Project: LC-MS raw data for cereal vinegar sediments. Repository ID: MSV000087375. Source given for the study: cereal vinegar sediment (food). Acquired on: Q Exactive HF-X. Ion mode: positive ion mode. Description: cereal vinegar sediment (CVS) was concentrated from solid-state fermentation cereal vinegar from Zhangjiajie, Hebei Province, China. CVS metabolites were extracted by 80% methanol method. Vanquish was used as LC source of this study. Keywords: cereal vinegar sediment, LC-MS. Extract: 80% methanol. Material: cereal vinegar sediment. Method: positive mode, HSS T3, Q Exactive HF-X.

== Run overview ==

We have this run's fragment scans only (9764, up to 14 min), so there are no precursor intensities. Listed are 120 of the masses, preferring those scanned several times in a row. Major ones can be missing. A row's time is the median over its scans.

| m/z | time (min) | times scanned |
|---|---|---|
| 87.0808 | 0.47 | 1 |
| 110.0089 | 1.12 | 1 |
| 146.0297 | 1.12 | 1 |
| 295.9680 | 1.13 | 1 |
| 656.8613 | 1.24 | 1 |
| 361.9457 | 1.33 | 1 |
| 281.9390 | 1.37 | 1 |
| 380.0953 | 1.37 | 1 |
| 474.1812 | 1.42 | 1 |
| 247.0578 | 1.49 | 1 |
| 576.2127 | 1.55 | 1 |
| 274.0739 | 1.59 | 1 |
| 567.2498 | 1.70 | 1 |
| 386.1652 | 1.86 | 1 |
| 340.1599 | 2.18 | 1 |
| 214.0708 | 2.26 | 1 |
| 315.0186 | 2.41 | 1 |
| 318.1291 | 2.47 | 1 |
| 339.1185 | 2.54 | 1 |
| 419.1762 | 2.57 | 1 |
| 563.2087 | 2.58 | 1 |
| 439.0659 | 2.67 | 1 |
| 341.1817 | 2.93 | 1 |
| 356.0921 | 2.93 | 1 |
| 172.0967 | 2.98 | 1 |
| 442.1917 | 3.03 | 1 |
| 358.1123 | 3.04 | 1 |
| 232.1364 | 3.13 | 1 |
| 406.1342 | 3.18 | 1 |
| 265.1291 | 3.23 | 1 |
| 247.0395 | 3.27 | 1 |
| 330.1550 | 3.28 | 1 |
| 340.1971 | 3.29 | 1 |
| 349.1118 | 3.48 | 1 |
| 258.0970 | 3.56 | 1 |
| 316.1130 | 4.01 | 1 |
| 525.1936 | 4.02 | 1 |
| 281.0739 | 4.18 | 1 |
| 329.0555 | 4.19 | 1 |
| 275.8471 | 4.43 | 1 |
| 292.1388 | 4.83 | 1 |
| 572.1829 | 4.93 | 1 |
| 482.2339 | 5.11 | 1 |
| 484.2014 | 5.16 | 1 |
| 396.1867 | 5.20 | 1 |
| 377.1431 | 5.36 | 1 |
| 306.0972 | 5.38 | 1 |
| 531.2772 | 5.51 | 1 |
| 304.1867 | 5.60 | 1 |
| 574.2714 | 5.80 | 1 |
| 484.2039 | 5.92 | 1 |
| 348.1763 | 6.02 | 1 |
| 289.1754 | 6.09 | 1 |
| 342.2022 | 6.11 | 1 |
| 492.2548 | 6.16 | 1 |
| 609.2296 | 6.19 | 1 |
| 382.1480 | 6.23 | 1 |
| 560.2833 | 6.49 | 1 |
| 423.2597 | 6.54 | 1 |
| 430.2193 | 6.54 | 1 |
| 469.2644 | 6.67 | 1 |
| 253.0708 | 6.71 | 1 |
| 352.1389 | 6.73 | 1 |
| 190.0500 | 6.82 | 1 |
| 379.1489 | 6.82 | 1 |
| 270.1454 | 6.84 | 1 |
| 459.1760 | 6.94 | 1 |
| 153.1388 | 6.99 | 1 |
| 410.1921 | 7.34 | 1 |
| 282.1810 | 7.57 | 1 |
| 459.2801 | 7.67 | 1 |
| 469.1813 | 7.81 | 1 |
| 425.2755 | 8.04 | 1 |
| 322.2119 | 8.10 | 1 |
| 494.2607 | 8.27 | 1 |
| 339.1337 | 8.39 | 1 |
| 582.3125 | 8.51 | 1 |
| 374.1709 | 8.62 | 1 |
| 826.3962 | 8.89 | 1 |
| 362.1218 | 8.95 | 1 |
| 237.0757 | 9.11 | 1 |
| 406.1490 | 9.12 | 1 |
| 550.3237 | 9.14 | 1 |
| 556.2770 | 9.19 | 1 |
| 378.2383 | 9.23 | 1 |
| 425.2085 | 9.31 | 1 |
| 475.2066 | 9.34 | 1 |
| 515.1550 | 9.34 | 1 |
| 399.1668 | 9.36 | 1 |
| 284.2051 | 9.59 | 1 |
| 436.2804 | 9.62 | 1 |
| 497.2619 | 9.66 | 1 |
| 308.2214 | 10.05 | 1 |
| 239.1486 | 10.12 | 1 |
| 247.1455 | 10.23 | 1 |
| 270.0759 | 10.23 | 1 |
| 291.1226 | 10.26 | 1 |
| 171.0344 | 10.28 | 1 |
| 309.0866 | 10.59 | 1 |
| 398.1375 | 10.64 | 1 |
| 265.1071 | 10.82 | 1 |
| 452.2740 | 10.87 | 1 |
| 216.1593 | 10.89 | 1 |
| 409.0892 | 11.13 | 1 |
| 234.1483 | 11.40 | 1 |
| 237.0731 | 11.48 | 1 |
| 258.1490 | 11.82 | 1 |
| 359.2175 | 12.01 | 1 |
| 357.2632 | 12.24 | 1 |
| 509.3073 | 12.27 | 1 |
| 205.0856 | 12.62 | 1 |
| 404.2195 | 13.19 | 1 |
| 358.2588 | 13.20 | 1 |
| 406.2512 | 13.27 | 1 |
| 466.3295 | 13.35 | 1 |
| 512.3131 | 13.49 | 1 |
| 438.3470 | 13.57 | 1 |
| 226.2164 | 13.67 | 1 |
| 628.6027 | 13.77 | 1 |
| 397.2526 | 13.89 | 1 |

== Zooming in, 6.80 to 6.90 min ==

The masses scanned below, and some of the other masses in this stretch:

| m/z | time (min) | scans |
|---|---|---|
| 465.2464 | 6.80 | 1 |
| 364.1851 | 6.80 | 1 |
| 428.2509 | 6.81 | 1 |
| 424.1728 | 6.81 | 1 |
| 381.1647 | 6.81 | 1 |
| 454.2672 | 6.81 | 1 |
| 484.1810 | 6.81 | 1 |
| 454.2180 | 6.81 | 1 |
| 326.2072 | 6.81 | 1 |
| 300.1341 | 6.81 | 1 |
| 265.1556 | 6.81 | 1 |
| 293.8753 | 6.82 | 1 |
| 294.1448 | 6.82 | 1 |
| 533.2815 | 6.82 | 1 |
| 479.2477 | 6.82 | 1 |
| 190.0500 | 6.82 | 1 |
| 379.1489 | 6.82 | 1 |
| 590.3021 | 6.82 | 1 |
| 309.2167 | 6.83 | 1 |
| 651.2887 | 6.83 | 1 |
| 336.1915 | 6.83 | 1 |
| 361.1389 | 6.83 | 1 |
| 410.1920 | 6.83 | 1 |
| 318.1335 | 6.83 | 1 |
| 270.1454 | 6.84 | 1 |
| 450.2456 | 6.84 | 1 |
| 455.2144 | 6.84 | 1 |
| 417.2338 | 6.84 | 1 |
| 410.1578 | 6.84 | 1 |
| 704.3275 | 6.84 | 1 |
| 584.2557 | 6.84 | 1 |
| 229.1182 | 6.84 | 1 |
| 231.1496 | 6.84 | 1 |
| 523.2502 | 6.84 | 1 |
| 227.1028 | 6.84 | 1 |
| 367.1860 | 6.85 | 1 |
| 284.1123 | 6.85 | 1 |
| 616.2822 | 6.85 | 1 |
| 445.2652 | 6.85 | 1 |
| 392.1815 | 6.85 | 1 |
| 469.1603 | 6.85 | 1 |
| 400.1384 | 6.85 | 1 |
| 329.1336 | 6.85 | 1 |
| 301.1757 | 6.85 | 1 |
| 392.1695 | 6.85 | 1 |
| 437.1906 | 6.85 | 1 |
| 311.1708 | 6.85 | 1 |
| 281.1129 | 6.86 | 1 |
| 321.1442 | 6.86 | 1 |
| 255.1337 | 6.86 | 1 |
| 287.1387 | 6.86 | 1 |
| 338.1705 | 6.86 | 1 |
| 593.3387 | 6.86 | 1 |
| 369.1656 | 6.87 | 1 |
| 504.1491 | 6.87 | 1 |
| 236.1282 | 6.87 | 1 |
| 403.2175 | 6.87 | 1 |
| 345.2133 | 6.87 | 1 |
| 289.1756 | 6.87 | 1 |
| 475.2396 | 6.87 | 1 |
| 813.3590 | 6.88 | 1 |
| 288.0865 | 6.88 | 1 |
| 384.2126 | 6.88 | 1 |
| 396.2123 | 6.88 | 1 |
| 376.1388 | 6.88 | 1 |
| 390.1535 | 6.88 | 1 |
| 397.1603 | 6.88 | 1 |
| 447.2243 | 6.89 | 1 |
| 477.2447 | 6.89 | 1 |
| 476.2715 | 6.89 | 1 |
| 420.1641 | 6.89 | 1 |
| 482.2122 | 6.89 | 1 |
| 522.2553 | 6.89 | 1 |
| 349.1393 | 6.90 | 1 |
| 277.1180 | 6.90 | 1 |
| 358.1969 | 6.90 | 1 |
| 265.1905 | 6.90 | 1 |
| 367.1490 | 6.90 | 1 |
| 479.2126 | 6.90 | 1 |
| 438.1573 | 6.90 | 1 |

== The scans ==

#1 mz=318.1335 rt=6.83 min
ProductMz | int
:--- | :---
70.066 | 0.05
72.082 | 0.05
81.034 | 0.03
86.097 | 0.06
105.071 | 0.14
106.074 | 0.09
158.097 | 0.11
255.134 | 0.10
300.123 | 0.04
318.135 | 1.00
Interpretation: By mass alone: 158.097 C11H12N+, 105.071 C8H9+, 86.097 C5H12N+, 81.034 C5H5O+, 72.082 C4H10N+, 70.066 C4H8N+.

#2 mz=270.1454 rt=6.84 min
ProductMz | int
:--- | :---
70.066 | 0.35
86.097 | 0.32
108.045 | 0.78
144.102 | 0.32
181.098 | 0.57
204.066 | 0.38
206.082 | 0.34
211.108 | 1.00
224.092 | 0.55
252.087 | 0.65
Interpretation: Tentative composition C12H20N3O4+. Another ion of the same compound would help confirm this. (p = 0.51).
Fragment ions:
  70.066 = C4H8N+
  86.097 = C5H12N+
  108.045 = C6H6NO+
  144.102 = C7H14NO2+
  181.098 = C9H13N2O2+ loss of C3H7NO2
  206.082 = C11H12NO3+
  211.108 = C10H15N2O3+ loss of C2H5NO
  224.092 = C11H14NO4+ loss of CH6N2

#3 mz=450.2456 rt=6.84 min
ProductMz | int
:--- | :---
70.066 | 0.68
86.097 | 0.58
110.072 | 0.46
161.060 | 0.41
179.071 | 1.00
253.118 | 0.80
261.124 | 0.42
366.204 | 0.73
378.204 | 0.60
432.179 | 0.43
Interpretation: By mass alone: 110.072 C5H8N3+, 86.097 C5H12N+, 70.066 C4H8N+.

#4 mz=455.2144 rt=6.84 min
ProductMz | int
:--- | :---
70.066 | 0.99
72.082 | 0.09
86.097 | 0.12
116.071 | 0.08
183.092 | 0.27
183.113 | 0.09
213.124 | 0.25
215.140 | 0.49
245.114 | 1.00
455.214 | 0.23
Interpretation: By mass alone: 116.071 C5H10NO2+, 86.097 C5H12N+, 72.082 C4H10N+, 70.066 C4H8N+.

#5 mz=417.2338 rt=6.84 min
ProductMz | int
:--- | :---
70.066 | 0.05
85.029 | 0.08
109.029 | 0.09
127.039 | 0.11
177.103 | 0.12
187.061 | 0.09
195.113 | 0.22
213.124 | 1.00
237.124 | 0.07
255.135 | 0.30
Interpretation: By mass alone: 127.039 C6H7O3+, 109.029 C6H5O2+, 85.029 C4H5O2+, 70.066 C4H8N+. Candidate ion formulas, none certain: C18H33N4O7+ 0.30.

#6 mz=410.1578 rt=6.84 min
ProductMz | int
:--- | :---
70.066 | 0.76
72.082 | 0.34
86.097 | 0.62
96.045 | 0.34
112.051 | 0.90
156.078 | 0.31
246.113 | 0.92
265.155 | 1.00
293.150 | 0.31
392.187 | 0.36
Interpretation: By mass alone: 112.051 C4H6N3O+, 96.045 C5H6NO+, 86.097 C5H12N+, 72.082 C4H10N+, 70.066 C4H8N+.

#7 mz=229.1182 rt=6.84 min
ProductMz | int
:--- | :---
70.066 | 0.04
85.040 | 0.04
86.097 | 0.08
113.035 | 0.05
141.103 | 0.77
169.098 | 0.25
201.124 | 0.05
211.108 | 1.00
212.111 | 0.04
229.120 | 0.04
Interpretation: Composition C10H17N2O4+; not identified further. (p = 1.00). Class: Carboxylic acids and derivatives.
Fragment ions:
  70.066 = C4H8N+
  86.097 = C5H12N+
  113.035 = C4H5N2O2+
  141.103 = C7H13N2O+ loss of C3H4O3
  169.098 = C8H13N2O2+ loss of C2H4O2
  201.124 = C9H17N2O3+ loss of CO
  211.108 = C10H15N2O3+ loss of H2O
  229.120 = precursor

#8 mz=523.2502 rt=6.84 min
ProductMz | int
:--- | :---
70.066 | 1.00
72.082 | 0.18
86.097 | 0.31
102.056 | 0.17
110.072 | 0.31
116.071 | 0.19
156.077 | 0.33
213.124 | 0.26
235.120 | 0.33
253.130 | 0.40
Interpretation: By mass alone: 156.077 C6H10N3O2+, 116.071 C5H10NO2+, 110.072 C5H8N3+, 102.056 C4H8NO2+, 86.097 C5H12N+, 72.082 C4H10N+, 70.066 C4H8N+.

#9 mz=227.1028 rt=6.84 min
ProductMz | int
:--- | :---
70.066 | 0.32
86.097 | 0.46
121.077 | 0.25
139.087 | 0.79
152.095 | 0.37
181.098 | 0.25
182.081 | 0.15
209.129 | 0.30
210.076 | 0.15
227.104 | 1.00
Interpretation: Composition C10H15N2O4+; not identified further. May be an in-source fragment. (p = 1.00).
Fragment ions:
  70.066 = C4H8N+
  86.097 = C5H12N+
  121.077 = C7H9N2+
  139.087 = C7H11N2O+ loss of C3H4O3
  152.095 = C8H12N2O+•
  181.098 = C9H13N2O2+ loss of CH2O2
  182.081 = C9H12NO3+ loss of CH3NO
  227.104 = precursor

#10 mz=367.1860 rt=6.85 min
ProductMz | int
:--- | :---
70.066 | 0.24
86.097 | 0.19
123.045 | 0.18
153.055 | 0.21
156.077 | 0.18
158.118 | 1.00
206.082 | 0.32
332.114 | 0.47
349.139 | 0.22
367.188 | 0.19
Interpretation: C18H27N2O6+; most likely C18H26N2O6 as [M+H]+. No structure assigned. (p = 0.84).
Fragment ions:
  70.066 = C4H8N+
  86.097 = C5H12N+
  123.045 = C7H7O2+
  153.055 = C8H9O3+
  158.118 = C8H16NO2+
  206.082 = C11H12NO3+
  367.188 = precursor

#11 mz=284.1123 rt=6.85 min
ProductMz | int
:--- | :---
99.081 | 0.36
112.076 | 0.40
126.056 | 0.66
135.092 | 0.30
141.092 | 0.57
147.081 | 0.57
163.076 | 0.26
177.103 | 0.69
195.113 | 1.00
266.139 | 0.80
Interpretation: Tentative composition C13H18NO6+. Another ion of the same compound would help confirm this. (p = 0.64).
Fragment ions:
  99.081 = C6H11O+
  112.076 = C6H10NO+
  126.056 = C6H8NO2+
  141.092 = C8H13O2+
  147.081 = C10H11O+
  163.076 = C10H11O2+

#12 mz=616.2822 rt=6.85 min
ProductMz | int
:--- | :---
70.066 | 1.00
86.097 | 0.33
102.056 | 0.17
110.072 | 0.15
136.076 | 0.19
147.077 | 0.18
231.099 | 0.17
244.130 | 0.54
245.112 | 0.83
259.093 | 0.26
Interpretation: By mass alone: 147.077 C5H11N2O3+, 136.076 C8H10NO+, 110.072 C5H8N3+, 102.056 C4H8NO2+, 86.097 C5H12N+, 70.066 C4H8N+.

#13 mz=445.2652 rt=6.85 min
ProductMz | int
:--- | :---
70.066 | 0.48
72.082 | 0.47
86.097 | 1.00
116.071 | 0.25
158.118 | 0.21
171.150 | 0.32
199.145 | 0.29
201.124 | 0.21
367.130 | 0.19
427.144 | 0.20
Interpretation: Tentative composition C20H37N4O7+. (p = 0.70).
Fragment ions:
  70.066 = C4H8N+
  72.082 = C4H10N+
  86.097 = C5H12N+
  116.071 = C5H10NO2+
  158.118 = C8H16NO2+
  171.150 = C9H19N2O+
  199.145 = C10H19N2O2+
  201.124 = C9H17N2O3+
Chance of each structure for C20H36N4O7 [M+H]+:
  CCC(C)C(NC(=O)C(NC(=O)C(N)C(C)C)C(C)C)C(=O)NC(CC(=O)O)C(=O)O: 0.11
  something else: 0.89

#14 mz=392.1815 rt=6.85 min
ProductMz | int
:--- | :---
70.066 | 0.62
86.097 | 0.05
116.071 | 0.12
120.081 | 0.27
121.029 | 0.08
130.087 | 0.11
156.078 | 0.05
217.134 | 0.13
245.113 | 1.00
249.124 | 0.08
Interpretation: C19H26N3O6+; most likely C19H25N3O6 as [M+H]+. No structure assigned. (p = 0.75).
Fragment ions:
  70.066 = C4H8N+
  86.097 = C5H12N+
  116.071 = C5H10NO2+
  120.081 = C8H10N+
  121.029 = C7H5O2+
  130.087 = C6H12NO2+
  156.078 = C6H10N3O2+
  217.134 = C13H17N2O+
  245.113 = C10H17N2O5+
  249.124 = C13H17N2O3+
Chance of each structure for C19H25N3O6 [M+H]+:
  Pro-Phe-Glu, O=C(O)CCC(NC(=O)C(Cc1ccccc1)NC(=O)C1CCCN1)C(=O)O: 0.09
  Pro-Glu-Phe, O=C(O)CCC(NC(=O)C1CCCN1)C(=O)NC(Cc1ccccc1)C(=O)O: 0.09
  COC(=O)C(CC(=O)O)NC(=O)C1CCCN1C(=O)C(N)Cc1ccccc1 (in silico): 0.03
  something else: 0.79

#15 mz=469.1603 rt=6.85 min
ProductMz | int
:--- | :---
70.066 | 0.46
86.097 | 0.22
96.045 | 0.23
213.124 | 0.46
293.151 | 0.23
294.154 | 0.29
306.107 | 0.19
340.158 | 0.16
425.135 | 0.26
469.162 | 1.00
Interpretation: By mass alone: 96.045 C5H6NO+, 86.097 C5H12N+, 70.066 C4H8N+.

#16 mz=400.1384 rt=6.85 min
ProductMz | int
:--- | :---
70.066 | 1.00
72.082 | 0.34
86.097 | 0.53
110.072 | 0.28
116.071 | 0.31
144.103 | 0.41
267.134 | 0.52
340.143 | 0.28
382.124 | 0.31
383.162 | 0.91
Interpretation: By mass alone: 144.103 C7H14NO2+, 116.071 C5H10NO2+, 110.072 C5H8N3+, 86.097 C5H12N+, 72.082 C4H10N+, 70.066 C4H8N+.

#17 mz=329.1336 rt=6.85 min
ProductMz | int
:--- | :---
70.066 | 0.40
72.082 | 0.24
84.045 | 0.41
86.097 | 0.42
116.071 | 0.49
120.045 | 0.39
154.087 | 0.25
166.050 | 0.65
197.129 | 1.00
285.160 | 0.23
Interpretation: By mass alone: 154.087 C8H12NO2+, 116.071 C5H10NO2+, 86.097 C5H12N+, 84.045 C4H6NO+, 72.082 C4H10N+, 70.066 C4H8N+. Candidate ion formulas, none certain: C14H21N2O7+ 0.36.

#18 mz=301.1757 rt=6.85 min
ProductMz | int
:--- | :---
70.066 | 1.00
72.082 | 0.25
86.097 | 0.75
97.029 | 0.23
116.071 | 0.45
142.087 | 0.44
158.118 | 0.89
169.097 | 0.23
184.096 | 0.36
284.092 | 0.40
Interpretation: C14H25N2O5+; most likely C14H24N2O5 as [M+H]+. No structure assigned. (p = 0.97).
Fragment ions:
  70.066 = C4H8N+
  72.082 = C4H10N+
  86.097 = C5H12N+
  97.029 = C5H5O2+
  116.071 = C5H10NO2+
  142.087 = C7H12NO2+
  158.118 = C8H16NO2+
  169.097 = C8H13N2O2+

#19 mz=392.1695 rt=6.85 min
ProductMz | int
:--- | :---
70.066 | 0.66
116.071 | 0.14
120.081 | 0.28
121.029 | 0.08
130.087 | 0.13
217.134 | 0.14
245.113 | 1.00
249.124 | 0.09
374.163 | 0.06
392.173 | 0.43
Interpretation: By mass alone: 130.087 C6H12NO2+, 120.081 C8H10N+, 116.071 C5H10NO2+, 70.066 C4H8N+.

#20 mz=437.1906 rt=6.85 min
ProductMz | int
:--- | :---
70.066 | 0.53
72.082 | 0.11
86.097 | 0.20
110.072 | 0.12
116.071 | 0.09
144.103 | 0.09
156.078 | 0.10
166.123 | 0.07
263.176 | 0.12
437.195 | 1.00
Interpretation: By mass alone: 166.123 C10H16NO+, 156.078 C6H10N3O2+, 144.103 C7H14NO2+, 116.071 C5H10NO2+, 110.072 C5H8N3+, 86.097 C5H12N+, 72.082 C4H10N+, 70.066 C4H8N+.

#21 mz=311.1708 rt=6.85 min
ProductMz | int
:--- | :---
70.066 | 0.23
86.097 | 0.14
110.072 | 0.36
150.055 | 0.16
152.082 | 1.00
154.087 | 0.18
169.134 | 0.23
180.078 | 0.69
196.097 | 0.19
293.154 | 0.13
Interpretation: Tentative composition C14H23N4O4+. Another ion of the same compound would help confirm this. (p = 0.71).
Fragment ions:
  70.066 = C4H8N+
  86.097 = C5H12N+
  110.072 = C5H8N3+
  150.055 = C8H8NO2+
  152.082 = C7H10N3O+
  169.134 = C9H17N2O+
  180.078 = C8H10N3O2+
  196.097 = C10H14NO3+

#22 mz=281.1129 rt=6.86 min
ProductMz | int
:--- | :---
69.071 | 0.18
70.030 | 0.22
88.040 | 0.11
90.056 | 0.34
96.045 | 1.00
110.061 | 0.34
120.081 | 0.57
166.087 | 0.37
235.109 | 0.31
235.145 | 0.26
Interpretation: Tentatively Asp-Phe, NC(CC(=O)O)C(=O)NC(Cc1ccccc1)C(=O)O or a related isomer (C13H16N2O5, [M+H]+). (p = 0.61).
Fragment ions:
  69.071 = C5H9+
  70.030 = C3H4NO+
  88.040 = C3H6NO2+
  90.056 = C3H8NO2+
  96.045 = C5H6NO+
  110.061 = C6H8NO+
  120.081 = C8H10N+
  166.087 = C9H12NO2+
  235.109 = C12H15N2O3+ loss of CH2O2

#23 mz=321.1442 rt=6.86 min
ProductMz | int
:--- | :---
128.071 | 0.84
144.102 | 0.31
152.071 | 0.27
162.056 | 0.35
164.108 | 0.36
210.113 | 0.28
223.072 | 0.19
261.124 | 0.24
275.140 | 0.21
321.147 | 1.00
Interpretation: Composition C16H21N2O5+; not identified further. (p = 1.00).
Fragment ions:
  128.071 = C6H10NO2+
  144.102 = C7H14NO2+
  152.071 = C8H10NO2+
  162.056 = C9H8NO2+
  164.108 = C10H14NO+
  210.113 = C11H16NO3+
  223.072 = C10H11N2O4+ loss of C6H10O
  261.124 = C14H17N2O3+ loss of C2H4O2
  275.140 = C15H19N2O3+ loss of CH2O2
  321.147 = precursor

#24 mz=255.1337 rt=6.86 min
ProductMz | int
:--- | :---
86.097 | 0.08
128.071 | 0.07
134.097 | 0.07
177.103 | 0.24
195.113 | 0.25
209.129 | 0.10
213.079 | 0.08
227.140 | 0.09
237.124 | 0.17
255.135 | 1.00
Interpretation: Composition C12H19N2O4+; not identified further. (p = 0.96).
Fragment ions:
  86.097 = C5H12N+
  128.071 = C6H10NO2+
  134.097 = C9H12N+
  177.103 = C10H13N2O+ loss of C2H6O3
  195.113 = C10H15N2O2+ loss of C2H4O2
  209.129 = C11H17N2O2+ loss of CH2O2
  227.140 = C11H19N2O3+ loss of CO
  237.124 = C12H17N2O3+ loss of H2O
  255.135 = precursor

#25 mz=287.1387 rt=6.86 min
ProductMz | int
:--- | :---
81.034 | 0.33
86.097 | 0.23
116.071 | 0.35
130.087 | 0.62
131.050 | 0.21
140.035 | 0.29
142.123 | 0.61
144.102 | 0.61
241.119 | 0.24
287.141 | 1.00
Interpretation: Tentative composition C16H19N2O3+. (p = 0.81).
Fragment ions:
  81.034 = C5H5O+
  86.097 = C5H12N+
  116.071 = C5H10NO2+
  130.087 = C6H12NO2+
  131.050 = C9H7O+
  140.035 = C6H6NO3+
  144.102 = C7H14NO2+
  287.141 = precursor

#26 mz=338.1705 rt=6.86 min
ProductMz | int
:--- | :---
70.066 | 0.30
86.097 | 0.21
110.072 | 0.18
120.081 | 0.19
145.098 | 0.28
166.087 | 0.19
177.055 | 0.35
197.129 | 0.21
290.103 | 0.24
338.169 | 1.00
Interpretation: By mass alone: 145.098 C6H13N2O2+, 120.081 C8H10N+, 110.072 C5H8N3+, 86.097 C5H12N+, 70.066 C4H8N+. Candidate ion formulas, none certain: C16H24N3O5+ 0.43.

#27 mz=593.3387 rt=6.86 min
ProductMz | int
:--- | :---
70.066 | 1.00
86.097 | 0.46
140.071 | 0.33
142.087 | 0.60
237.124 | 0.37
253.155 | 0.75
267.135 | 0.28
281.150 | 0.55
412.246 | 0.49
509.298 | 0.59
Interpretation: By mass alone: 142.087 C7H12NO2+, 140.071 C7H10NO2+, 86.097 C5H12N+, 70.066 C4H8N+. Candidate ion formulas, none certain: C26H49N4O11+ 0.10.

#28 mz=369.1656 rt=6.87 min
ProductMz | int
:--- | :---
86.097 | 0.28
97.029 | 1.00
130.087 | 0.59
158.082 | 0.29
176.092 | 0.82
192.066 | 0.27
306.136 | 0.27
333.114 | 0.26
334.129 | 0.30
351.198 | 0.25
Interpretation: C17H25N2O7+; most likely C17H24N2O7 as [M+H]+. No structure assigned. (p = 0.75).
Fragment ions:
  86.097 = C5H12N+
  97.029 = C5H5O2+
  130.087 = C6H12NO2+
  158.082 = C7H12NO3+
  176.092 = C7H14NO4+
  192.066 = C10H10NO3+
  306.136 = C16H20NO5+ loss of CH5NO2
  334.129 = C17H20NO6+ loss of H2O + NH3

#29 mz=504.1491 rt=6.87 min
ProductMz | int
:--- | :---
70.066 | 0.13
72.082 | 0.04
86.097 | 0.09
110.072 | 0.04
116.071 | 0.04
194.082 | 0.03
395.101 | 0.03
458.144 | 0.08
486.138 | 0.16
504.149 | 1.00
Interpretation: By mass alone: 116.071 C5H10NO2+, 110.072 C5H8N3+, 86.097 C5H12N+, 72.082 C4H10N+, 70.066 C4H8N+. Candidate ion formulas, none certain: C22H27NNaO11+ 0.28.

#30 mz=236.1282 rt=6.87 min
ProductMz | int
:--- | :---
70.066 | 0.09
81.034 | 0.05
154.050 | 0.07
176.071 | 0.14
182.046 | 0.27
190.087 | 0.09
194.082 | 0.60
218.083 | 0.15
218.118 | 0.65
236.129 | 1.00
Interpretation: Composition C13H18NO3+; not identified further. (p = 1.00).
Fragment ions:
  70.066 = C4H8N+
  81.034 = C5H5O+
  154.050 = C7H8NO3+ loss of C6H10
  176.071 = C10H10NO2+ loss of C3H8O
  190.087 = C11H12NO2+ loss of C2H6O
  194.082 = C10H12NO3+ loss of C3H6
  218.118 = C13H16NO2+ loss of H2O
  236.129 = precursor

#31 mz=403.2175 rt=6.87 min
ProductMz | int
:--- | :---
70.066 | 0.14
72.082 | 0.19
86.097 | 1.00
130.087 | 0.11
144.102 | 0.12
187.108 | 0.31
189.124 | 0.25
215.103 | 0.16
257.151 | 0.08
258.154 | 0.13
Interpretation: C17H31N4O7+; most likely C17H30N4O7 as [M+H]+. No structure assigned. (p = 0.94). Class: Polypeptides.
Fragment ions:
  70.066 = C4H8N+
  72.082 = C4H10N+
  86.097 = C5H12N+
  130.087 = C6H12NO2+
  144.102 = C7H14NO2+
  187.108 = C8H15N2O3+
  189.124 = C8H17N2O3+
  215.103 = C9H15N2O4+
  257.151 = C12H21N2O4+

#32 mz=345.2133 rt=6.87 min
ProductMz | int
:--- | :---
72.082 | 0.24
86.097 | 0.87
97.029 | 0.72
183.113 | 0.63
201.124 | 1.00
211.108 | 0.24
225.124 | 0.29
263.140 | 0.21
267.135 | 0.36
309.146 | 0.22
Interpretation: Tentative composition C15H29N4O5+. A better scan would help confirm this. (p = 0.70).
Fragment ions:
  72.082 = C4H10N+
  86.097 = C5H12N+
  97.029 = C5H5O2+
  183.113 = C9H15N2O2+
  201.124 = C9H17N2O3+
  211.108 = C10H15N2O3+
  225.124 = C11H17N2O3+
  263.140 = C14H19N2O3+
  267.135 = C13H19N2O4+
Chance of each structure for C15H28N4O5 [M+H]+:
  Val-Asn-Ile, CCC(C)C(NC(=O)C(CC(N)=O)NC(=O)C(N)C(C)C)C(=O)O: 0.13
  Val-Asn-Leu, CC(C)CC(NC(=O)C(CC(N)=O)NC(=O)C(N)C(C)C)C(=O)O: 0.05
  something else: 0.82

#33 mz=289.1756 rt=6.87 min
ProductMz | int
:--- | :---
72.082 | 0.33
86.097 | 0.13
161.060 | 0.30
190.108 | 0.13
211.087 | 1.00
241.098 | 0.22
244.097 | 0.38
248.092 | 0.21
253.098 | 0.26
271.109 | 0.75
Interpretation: Composition C13H25N2O5+; not identified further. A better scan would help confirm this.

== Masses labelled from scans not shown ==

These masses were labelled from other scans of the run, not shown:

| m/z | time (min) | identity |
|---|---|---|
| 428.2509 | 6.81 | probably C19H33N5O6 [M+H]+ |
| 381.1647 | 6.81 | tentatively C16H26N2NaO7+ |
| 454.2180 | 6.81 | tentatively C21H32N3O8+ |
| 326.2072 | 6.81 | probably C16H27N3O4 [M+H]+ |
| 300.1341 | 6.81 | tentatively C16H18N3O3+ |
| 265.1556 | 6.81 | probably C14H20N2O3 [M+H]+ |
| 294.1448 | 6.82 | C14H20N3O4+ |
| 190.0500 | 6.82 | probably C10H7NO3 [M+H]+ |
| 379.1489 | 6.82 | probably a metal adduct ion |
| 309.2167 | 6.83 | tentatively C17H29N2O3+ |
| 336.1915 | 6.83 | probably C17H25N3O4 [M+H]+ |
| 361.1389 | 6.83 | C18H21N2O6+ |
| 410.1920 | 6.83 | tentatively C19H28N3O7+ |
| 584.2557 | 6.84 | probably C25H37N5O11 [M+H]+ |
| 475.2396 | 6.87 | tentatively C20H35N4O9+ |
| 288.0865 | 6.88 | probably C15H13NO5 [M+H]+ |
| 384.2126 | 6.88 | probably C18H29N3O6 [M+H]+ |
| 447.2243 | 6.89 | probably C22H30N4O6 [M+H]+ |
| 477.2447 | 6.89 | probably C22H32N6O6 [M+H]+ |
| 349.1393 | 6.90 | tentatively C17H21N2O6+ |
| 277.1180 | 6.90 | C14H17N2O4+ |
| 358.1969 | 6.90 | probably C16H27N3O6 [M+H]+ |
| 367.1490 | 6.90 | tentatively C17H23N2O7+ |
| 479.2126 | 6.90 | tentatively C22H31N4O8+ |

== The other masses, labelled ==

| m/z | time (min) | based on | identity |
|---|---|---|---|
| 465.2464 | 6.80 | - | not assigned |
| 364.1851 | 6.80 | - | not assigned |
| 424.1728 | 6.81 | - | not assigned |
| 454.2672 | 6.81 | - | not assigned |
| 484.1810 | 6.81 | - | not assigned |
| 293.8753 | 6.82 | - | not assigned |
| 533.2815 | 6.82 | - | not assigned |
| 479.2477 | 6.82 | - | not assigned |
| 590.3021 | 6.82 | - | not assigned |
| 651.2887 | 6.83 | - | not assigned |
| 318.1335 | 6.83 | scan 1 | not assigned |
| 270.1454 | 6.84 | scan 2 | tentatively C12H20N3O4+ |
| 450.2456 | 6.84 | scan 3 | not assigned |
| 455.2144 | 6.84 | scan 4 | not assigned |
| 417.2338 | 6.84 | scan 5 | not assigned |
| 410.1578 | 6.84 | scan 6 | not assigned |
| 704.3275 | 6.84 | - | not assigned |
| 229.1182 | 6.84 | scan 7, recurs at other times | C10H17N2O4+ (perhaps background, or a peak's tail) |
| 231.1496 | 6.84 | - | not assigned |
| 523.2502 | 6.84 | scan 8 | not assigned |
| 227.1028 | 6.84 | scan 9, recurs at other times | C10H15N2O4+ (perhaps background, or a peak's tail) |
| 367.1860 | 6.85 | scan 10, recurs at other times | probably C18H26N2O6 [M+H]+ (perhaps background, or a peak's tail) |
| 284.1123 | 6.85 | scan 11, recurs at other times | tentatively C13H18NO6+ (perhaps background, or a peak's tail) |
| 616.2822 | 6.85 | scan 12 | not assigned |
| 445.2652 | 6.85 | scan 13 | tentatively C20H37N4O7+ |
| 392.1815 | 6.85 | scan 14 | probably C19H25N3O6 [M+H]+ |
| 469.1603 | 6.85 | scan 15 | not assigned |
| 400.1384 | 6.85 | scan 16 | not assigned |
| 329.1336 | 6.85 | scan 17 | not assigned |
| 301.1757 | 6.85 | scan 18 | probably C14H24N2O5 [M+H]+ |
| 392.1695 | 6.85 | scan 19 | not assigned |
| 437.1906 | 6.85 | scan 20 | not assigned |
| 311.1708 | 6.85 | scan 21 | tentatively C14H23N4O4+ |
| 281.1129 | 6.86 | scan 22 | tentatively Asp-Phe or an isomer, C13H16N2O5 [M+H]+ |
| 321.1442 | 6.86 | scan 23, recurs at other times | C16H21N2O5+ (perhaps background, or a peak's tail) |
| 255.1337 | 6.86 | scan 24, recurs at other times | C12H19N2O4+ (perhaps background, or a peak's tail) |
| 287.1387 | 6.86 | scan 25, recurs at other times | tentatively C16H19N2O3+ (perhaps background, or a peak's tail) |
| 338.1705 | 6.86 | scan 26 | not assigned |
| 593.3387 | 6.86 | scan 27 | not assigned |
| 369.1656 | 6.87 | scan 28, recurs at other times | probably C17H24N2O7 [M+H]+ (perhaps background, or a peak's tail) |
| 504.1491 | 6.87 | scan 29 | not assigned |
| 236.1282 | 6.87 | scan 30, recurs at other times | C13H18NO3+ (perhaps background, or a peak's tail) |
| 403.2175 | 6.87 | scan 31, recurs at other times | probably C17H30N4O7 [M+H]+ (perhaps background, or a peak's tail) |
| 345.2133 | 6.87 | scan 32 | tentatively C15H29N4O5+ |
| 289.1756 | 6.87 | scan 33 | probably C13H25N2O5+ |
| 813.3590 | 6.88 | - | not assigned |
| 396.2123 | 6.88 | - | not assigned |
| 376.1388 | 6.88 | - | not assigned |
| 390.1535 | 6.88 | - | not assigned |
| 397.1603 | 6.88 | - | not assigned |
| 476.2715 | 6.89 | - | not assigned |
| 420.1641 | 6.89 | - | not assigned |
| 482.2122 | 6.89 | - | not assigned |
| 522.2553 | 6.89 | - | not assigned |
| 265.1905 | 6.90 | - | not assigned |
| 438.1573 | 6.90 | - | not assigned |